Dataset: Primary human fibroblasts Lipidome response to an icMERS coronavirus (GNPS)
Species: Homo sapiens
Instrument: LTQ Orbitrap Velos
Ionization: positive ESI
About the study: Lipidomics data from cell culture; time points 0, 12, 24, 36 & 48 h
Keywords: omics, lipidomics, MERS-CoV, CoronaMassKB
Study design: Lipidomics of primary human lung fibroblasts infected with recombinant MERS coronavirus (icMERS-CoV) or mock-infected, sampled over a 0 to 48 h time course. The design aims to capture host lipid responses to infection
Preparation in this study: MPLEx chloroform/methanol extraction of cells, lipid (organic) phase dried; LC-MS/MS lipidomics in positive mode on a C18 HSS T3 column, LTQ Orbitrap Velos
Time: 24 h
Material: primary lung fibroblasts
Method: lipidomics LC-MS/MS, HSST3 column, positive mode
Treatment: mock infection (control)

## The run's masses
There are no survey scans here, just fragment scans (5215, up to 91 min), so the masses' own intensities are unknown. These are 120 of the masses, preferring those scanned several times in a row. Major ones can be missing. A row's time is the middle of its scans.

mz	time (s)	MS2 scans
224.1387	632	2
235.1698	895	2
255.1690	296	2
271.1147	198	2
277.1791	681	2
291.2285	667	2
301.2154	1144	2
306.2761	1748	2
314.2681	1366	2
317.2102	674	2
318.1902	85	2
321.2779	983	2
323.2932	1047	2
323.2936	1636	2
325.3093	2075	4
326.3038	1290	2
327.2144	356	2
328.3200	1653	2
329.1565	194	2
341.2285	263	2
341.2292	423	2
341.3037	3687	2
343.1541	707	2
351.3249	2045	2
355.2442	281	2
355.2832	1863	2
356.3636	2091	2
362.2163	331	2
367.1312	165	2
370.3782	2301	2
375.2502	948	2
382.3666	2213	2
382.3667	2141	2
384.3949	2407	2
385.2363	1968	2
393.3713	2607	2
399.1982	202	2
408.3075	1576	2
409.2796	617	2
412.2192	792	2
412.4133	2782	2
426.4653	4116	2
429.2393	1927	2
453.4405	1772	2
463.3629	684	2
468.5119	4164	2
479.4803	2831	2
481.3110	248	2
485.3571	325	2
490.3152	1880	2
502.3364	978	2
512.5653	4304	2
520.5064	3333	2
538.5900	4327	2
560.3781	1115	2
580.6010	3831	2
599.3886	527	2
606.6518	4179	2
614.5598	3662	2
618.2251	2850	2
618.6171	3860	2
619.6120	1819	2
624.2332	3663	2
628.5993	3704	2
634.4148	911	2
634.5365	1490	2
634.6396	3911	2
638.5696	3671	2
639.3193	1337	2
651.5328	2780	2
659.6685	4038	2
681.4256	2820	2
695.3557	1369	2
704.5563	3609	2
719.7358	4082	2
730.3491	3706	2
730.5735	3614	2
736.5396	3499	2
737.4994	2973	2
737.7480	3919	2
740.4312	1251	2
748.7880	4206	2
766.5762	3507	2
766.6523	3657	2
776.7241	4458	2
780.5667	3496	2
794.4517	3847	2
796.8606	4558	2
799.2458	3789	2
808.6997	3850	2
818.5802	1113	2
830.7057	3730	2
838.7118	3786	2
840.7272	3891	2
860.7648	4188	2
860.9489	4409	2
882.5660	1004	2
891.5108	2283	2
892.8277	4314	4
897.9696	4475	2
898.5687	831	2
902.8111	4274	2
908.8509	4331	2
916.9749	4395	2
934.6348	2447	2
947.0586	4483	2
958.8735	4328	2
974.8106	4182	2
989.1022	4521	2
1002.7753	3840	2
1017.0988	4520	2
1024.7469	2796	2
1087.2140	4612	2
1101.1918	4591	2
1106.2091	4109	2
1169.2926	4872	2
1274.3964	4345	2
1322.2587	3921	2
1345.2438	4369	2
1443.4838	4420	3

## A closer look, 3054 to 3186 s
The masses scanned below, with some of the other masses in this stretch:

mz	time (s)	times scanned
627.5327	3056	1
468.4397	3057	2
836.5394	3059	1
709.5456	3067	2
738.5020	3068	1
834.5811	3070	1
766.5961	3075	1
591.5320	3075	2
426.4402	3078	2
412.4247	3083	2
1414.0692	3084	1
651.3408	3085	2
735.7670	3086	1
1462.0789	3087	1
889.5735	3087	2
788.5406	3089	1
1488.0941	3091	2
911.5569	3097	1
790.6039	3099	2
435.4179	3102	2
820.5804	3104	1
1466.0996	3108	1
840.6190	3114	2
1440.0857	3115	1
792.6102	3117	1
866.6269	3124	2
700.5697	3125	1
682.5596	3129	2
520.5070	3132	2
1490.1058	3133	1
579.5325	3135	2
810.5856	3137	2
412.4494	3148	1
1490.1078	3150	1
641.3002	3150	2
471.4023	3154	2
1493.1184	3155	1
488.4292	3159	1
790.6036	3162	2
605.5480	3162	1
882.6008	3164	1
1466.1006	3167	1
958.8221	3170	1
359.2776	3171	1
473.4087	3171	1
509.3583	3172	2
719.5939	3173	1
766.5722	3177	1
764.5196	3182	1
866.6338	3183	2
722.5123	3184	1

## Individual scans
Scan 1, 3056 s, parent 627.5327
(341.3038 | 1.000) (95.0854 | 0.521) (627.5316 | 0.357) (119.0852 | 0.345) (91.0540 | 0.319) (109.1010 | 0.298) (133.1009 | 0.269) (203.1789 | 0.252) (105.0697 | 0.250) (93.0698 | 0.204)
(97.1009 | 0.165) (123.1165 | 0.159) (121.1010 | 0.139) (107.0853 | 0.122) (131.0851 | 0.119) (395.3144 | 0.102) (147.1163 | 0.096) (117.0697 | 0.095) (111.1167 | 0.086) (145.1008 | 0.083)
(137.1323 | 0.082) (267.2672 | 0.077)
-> C41H71O4+; most likely C41H72O5 as [M+H-H2O]+. No structure assigned.
Peak assignments: 91.0540 C7H7+; 93.0698 C7H9+; 95.0854 C7H11+; 97.1009 C7H13+; 105.0697 C8H9+; 107.0853 C8H11+; 109.1010 C8H13+; 111.1167 C8H15+; 117.0697 C9H9+; 119.0852 C9H11+; 121.1010 C9H13+; 123.1165 C9H15+; 131.0851 C10H11+; 133.1009 C10H13+; 137.1323 C10H17+; 145.1008 C11H13+; 147.1163 C11H15+; 203.1789 C15H23+; 267.2672 C18H35O+; 341.3038 C21H41O3+; 395.3144 C24H43O4+; 627.5316 C41H71O4+ precursor

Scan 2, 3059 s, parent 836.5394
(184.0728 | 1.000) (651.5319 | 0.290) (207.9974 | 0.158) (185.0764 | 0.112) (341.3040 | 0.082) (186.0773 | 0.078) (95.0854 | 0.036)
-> C46H79NO10P+; most likely C46H78NO10P as [M+H]+. No structure assigned.
Peak assignments: 184.0728 C5H15NO4P+; 341.3040 C21H41O3+

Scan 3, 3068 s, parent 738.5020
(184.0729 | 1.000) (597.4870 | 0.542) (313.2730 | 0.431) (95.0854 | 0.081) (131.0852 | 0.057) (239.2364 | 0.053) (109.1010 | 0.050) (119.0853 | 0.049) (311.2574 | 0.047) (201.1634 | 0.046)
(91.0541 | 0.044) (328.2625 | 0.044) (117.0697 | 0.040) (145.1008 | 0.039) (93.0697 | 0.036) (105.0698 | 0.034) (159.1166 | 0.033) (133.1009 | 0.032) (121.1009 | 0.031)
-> The ion is C41H73NO8P+.
Peak assignments: 91.0541 C7H7+; 95.0854 C7H11+; 109.1010 C8H13+; 117.0697 C9H9+; 119.0853 C9H11+; 131.0852 C10H11+; 184.0729 C5H15NO4P+; 201.1634 C15H21+; 239.2364 C16H31O+; 311.2574 C19H35O3+; 313.2730 C19H37O3+; 328.2625 C22H34NO+; 597.4870 C39H65O4+

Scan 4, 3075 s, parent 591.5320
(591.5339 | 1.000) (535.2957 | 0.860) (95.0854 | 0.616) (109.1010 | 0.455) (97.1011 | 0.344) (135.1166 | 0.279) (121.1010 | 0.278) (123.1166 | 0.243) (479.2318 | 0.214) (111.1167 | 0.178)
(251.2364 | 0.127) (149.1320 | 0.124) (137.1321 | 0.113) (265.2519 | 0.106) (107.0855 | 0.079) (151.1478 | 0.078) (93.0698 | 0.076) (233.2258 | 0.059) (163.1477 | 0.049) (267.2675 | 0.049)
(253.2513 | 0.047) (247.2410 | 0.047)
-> The ion is C38H71O4+.
Peak assignments: 93.0698 C7H9+; 95.0854 C7H11+; 97.1011 C7H13+; 107.0855 C8H11+; 109.1010 C8H13+; 111.1167 C8H15+; 121.1010 C9H13+; 123.1166 C9H15+; 135.1166 C10H15+; 137.1321 C10H17+; 149.1320 C11H17+; 151.1478 C11H19+; 163.1477 C12H19+; 233.2258 C17H29+; 247.2410 C18H31+; 251.2364 C17H31O+; 253.2513 C17H33O+; 265.2519 C18H33O+; 267.2675 C18H35O+; 591.5339 C38H71O4+ precursor

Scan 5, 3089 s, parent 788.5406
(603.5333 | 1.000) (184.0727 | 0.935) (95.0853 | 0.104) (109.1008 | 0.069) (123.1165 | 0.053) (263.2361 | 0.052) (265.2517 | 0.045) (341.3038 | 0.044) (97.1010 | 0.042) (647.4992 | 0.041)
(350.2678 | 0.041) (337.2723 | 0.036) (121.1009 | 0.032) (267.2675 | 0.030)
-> phosphatidylserine; PS 36:2; C42H78NO10P; [M+H]+.
Peak assignments: 95.0853 C7H11+; 97.1010 C7H13+; 109.1008 C8H13+; 123.1165 C9H15+; 263.2361 C18H31O+; 265.2517 C18H33O+; 341.3038 C21H41O3+; 350.2678 C21H36NO3+; 603.5333 C39H71O4+; 647.4992 C36H72O7P+

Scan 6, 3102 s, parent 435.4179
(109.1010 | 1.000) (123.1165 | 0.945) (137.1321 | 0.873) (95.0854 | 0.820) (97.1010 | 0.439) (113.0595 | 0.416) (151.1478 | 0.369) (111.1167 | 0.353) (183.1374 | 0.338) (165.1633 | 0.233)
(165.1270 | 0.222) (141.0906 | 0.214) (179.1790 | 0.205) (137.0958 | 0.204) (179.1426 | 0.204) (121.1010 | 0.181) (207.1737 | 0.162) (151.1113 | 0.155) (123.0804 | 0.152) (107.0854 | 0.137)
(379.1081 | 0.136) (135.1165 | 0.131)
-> The ion is C29H55O2+.
Peak assignments: 95.0854 C7H11+; 97.1010 C7H13+; 107.0854 C8H11+; 109.1010 C8H13+; 111.1167 C8H15+; 113.0595 C6H9O2+; 121.1010 C9H13+; 123.0804 C8H11O+; 123.1165 C9H15+; 135.1165 C10H15+; 137.0958 C9H13O+; 137.1321 C10H17+; 141.0906 C8H13O2+; 151.1113 C10H15O+; 151.1478 C11H19+; 165.1270 C11H17O+; 165.1633 C12H21+; 179.1426 C12H19O+; 179.1790 C13H23+; 183.1374 C11H19O2+; 207.1737 C14H23O+

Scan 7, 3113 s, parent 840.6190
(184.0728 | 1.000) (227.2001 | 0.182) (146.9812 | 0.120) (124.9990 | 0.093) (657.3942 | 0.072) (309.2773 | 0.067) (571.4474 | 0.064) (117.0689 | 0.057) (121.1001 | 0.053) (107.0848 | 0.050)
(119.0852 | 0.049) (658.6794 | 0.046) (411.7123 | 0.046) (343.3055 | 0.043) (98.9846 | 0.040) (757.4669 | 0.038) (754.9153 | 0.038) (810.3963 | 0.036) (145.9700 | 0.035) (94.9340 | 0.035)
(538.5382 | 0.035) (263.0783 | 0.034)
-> Low-mass fragments fit 121.1001 C9H13+, 117.0689 C9H9+, 107.0848 C8H11+.

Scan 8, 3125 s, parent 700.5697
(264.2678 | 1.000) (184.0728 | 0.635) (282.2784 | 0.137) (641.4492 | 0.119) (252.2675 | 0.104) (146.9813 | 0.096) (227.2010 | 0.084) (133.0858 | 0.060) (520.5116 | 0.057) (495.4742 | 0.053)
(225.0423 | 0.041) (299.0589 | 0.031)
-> Level 3: HexCer 18:1;O2/16:0 | C40H77NO8 | [M+H]+.
Peak assignments: 227.2010 C14H27O2+; 252.2675 C17H34N+; 264.2678 C18H34N+; 282.2784 C18H36NO+; 495.4742 C32H63O3+

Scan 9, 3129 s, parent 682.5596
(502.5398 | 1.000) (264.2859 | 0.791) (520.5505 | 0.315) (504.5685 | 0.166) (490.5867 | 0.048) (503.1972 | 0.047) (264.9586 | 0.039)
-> The ion is C40H76NO7+. This scan alone may not settle the call.

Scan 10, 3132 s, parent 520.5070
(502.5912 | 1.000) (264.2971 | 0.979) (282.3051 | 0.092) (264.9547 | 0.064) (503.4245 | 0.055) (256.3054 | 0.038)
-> Ion formula probably C34H66NO2+. This scan alone may not settle the call. Much of the strong signal is not assigned to this ion.

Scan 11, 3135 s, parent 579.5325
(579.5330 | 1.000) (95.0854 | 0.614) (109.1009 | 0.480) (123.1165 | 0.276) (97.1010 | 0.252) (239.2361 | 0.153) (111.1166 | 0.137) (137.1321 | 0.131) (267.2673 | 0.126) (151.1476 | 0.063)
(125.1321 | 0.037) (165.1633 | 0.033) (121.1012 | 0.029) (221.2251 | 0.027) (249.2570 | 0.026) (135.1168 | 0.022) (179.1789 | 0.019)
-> The ion is C37H71O4+.
Peak assignments: 95.0854 C7H11+; 97.1010 C7H13+; 109.1009 C8H13+; 111.1166 C8H15+; 121.1012 C9H13+; 123.1165 C9H15+; 125.1321 C9H17+; 137.1321 C10H17+; 151.1476 C11H19+; 165.1633 C12H21+; 221.2251 C16H29+; 239.2361 C16H31O+; 249.2570 C18H33+; 267.2673 C18H35O+; 579.5330 C37H71O4+ precursor

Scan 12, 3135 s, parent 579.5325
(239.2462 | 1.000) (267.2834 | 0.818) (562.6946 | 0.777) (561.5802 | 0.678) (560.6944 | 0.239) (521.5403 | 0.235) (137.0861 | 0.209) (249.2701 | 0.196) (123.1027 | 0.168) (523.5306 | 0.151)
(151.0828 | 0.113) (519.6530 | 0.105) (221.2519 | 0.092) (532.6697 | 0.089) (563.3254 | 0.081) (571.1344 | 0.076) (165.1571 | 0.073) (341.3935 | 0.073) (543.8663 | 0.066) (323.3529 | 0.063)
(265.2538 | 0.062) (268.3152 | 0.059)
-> The ion is C37H71O4+. This scan alone may not settle the call.

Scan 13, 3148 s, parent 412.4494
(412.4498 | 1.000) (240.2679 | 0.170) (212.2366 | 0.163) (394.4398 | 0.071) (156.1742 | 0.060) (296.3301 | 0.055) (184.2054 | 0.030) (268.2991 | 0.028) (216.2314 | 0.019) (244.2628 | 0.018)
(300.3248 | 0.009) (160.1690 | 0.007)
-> C27H58NO+; most likely C27H57NO as [M+H]+. No structure assigned. Likely class: Organonitrogen compounds.
Peak assignments: 156.1742 C10H22N+; 184.2054 C12H26N+; 212.2366 C14H30N+; 216.2314 C13H30NO+; 240.2679 C16H34N+; 244.2628 C15H34NO+; 268.2991 C18H38N+; 296.3301 C20H42N+; 300.3248 C19H42NO+; 394.4398 C27H56N+ (H2O lost); 412.4498 C27H58NO+ precursor

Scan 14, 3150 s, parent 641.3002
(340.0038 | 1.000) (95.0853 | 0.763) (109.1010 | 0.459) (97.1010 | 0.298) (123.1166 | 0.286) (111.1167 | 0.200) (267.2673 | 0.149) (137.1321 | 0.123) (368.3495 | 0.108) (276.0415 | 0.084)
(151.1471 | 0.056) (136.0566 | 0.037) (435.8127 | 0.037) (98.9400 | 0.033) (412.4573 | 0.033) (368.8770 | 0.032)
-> Low-mass fragments fit 151.1471 C11H19+, 137.1321 C10H17+, 123.1166 C9H15+, 111.1167 C8H15+, 109.1010 C8H13+, 97.1010 C7H13+, 95.0853 C7H11+.

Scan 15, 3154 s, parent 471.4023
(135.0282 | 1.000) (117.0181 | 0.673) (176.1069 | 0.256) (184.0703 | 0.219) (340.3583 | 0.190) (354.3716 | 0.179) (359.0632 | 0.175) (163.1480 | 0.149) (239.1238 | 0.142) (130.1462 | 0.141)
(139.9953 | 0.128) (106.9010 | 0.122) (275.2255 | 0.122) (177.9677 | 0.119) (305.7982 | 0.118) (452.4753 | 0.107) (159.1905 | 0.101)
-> Ion formula probably C28H55O5+.

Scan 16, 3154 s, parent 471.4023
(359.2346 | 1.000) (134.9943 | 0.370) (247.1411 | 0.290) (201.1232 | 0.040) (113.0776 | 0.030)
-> Ion formula probably C28H55O5+. This scan alone may not settle the call. Much of the strong signal is not assigned to this ion.

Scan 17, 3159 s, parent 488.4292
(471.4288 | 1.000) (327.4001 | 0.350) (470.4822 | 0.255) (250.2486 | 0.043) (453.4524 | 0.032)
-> Ion formula probably C28H58NO5+.

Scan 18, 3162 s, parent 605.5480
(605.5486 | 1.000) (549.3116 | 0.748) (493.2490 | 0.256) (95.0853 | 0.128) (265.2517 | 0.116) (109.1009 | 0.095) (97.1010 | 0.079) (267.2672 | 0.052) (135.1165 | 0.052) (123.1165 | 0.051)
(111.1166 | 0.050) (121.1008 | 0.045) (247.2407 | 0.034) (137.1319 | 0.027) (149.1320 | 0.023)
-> Ion formula probably C39H73O4+.

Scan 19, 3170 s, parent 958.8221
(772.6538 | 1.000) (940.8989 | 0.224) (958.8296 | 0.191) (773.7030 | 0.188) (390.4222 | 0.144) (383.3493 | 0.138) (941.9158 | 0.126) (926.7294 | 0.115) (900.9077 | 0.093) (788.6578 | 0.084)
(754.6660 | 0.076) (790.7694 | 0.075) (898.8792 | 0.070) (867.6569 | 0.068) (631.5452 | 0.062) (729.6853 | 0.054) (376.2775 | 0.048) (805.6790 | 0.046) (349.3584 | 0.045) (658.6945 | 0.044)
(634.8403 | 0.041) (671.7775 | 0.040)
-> Ion formula probably C56H112NO10+. Another ion of the same compound would help confirm this. Much of the strong signal is not assigned to this ion.

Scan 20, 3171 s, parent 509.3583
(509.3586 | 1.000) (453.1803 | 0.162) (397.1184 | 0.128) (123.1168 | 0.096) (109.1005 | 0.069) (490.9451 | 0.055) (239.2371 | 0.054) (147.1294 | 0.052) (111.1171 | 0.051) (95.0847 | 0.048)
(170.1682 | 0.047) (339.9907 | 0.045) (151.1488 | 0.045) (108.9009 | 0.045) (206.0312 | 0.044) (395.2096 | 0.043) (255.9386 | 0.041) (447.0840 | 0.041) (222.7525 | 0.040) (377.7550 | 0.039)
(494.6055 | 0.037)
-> Low-mass fragments fit 123.1168 C9H15+, 111.1171 C8H15+, 109.1005 C8H13+, 95.0847 C7H11+.

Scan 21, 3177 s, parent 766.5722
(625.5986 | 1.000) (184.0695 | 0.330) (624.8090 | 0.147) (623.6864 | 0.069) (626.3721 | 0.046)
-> Ion formula probably C44H81NO7P+.

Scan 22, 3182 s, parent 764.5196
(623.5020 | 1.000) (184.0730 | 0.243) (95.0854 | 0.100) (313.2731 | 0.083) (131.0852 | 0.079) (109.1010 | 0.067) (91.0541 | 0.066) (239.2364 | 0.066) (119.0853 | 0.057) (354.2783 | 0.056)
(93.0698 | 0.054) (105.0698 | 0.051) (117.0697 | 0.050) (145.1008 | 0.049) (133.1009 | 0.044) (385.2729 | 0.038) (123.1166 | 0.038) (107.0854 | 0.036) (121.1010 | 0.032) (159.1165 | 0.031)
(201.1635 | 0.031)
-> The ion is C43H75NO8P+. Likely class: Glycerophospholipids.
Peak assignments: 91.0541 C7H7+; 93.0698 C7H9+; 95.0854 C7H11+; 105.0698 C8H9+; 109.1010 C8H13+; 117.0697 C9H9+; 119.0853 C9H11+; 131.0852 C10H11+; 133.1009 C10H13+; 145.1008 C11H13+; 184.0730 C5H15NO4P+; 239.2364 C16H31O+; 313.2731 C19H37O3+; 354.2783 C24H36NO+; 623.5020 C41H67O4+

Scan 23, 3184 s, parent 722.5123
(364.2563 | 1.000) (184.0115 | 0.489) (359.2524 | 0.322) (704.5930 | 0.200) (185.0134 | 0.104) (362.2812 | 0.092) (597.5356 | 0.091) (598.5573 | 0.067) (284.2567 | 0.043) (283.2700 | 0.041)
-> Ion formula probably C41H73NO7P+. This scan alone may not settle the call. Much of the strong signal is not assigned to this ion.

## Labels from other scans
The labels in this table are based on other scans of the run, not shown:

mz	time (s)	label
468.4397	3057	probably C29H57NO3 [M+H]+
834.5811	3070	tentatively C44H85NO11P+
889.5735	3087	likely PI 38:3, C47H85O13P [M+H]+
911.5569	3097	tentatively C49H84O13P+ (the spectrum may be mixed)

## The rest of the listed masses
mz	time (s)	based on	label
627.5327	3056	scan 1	probably C41H72O5 [M+H-H2O]+
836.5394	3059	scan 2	probably C46H78NO10P [M+H]+
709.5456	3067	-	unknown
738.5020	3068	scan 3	C41H73NO8P+
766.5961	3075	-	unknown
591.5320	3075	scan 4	C38H71O4+
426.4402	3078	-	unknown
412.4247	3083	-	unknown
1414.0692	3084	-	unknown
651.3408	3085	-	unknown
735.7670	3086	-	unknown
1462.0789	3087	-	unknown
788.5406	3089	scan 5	PS 36:2, C42H78NO10P [M+H]+
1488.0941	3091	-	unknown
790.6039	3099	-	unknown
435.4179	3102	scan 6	C29H55O2+
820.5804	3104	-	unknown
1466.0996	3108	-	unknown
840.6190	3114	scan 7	unknown
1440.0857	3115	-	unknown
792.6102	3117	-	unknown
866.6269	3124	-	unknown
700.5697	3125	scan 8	HexCer 18:1;O2/16:0, C40H77NO8 [M+H]+
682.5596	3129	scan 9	probably C40H76NO7+
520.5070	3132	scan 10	tentatively C34H66NO2+ (the spectrum may be mixed)
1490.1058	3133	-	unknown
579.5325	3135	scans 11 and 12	C37H71O4+
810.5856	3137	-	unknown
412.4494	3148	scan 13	probably C27H57NO [M+H]+
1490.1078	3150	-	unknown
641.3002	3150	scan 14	unknown
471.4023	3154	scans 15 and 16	tentatively C28H55O5+
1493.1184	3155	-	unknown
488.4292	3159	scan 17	tentatively C28H58NO5+
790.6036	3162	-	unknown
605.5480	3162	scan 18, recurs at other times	tentatively C39H73O4+ (perhaps background, or a peak's tail)
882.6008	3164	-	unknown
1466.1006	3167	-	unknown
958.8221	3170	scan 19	tentatively C56H112NO10+ (the spectrum may be mixed)
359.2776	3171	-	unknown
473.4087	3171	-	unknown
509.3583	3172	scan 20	unknown
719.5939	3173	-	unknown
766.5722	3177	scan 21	tentatively C44H81NO7P+
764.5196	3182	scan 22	C43H75NO8P+
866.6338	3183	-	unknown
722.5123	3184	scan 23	tentatively C41H73NO7P+ (the spectrum may be mixed)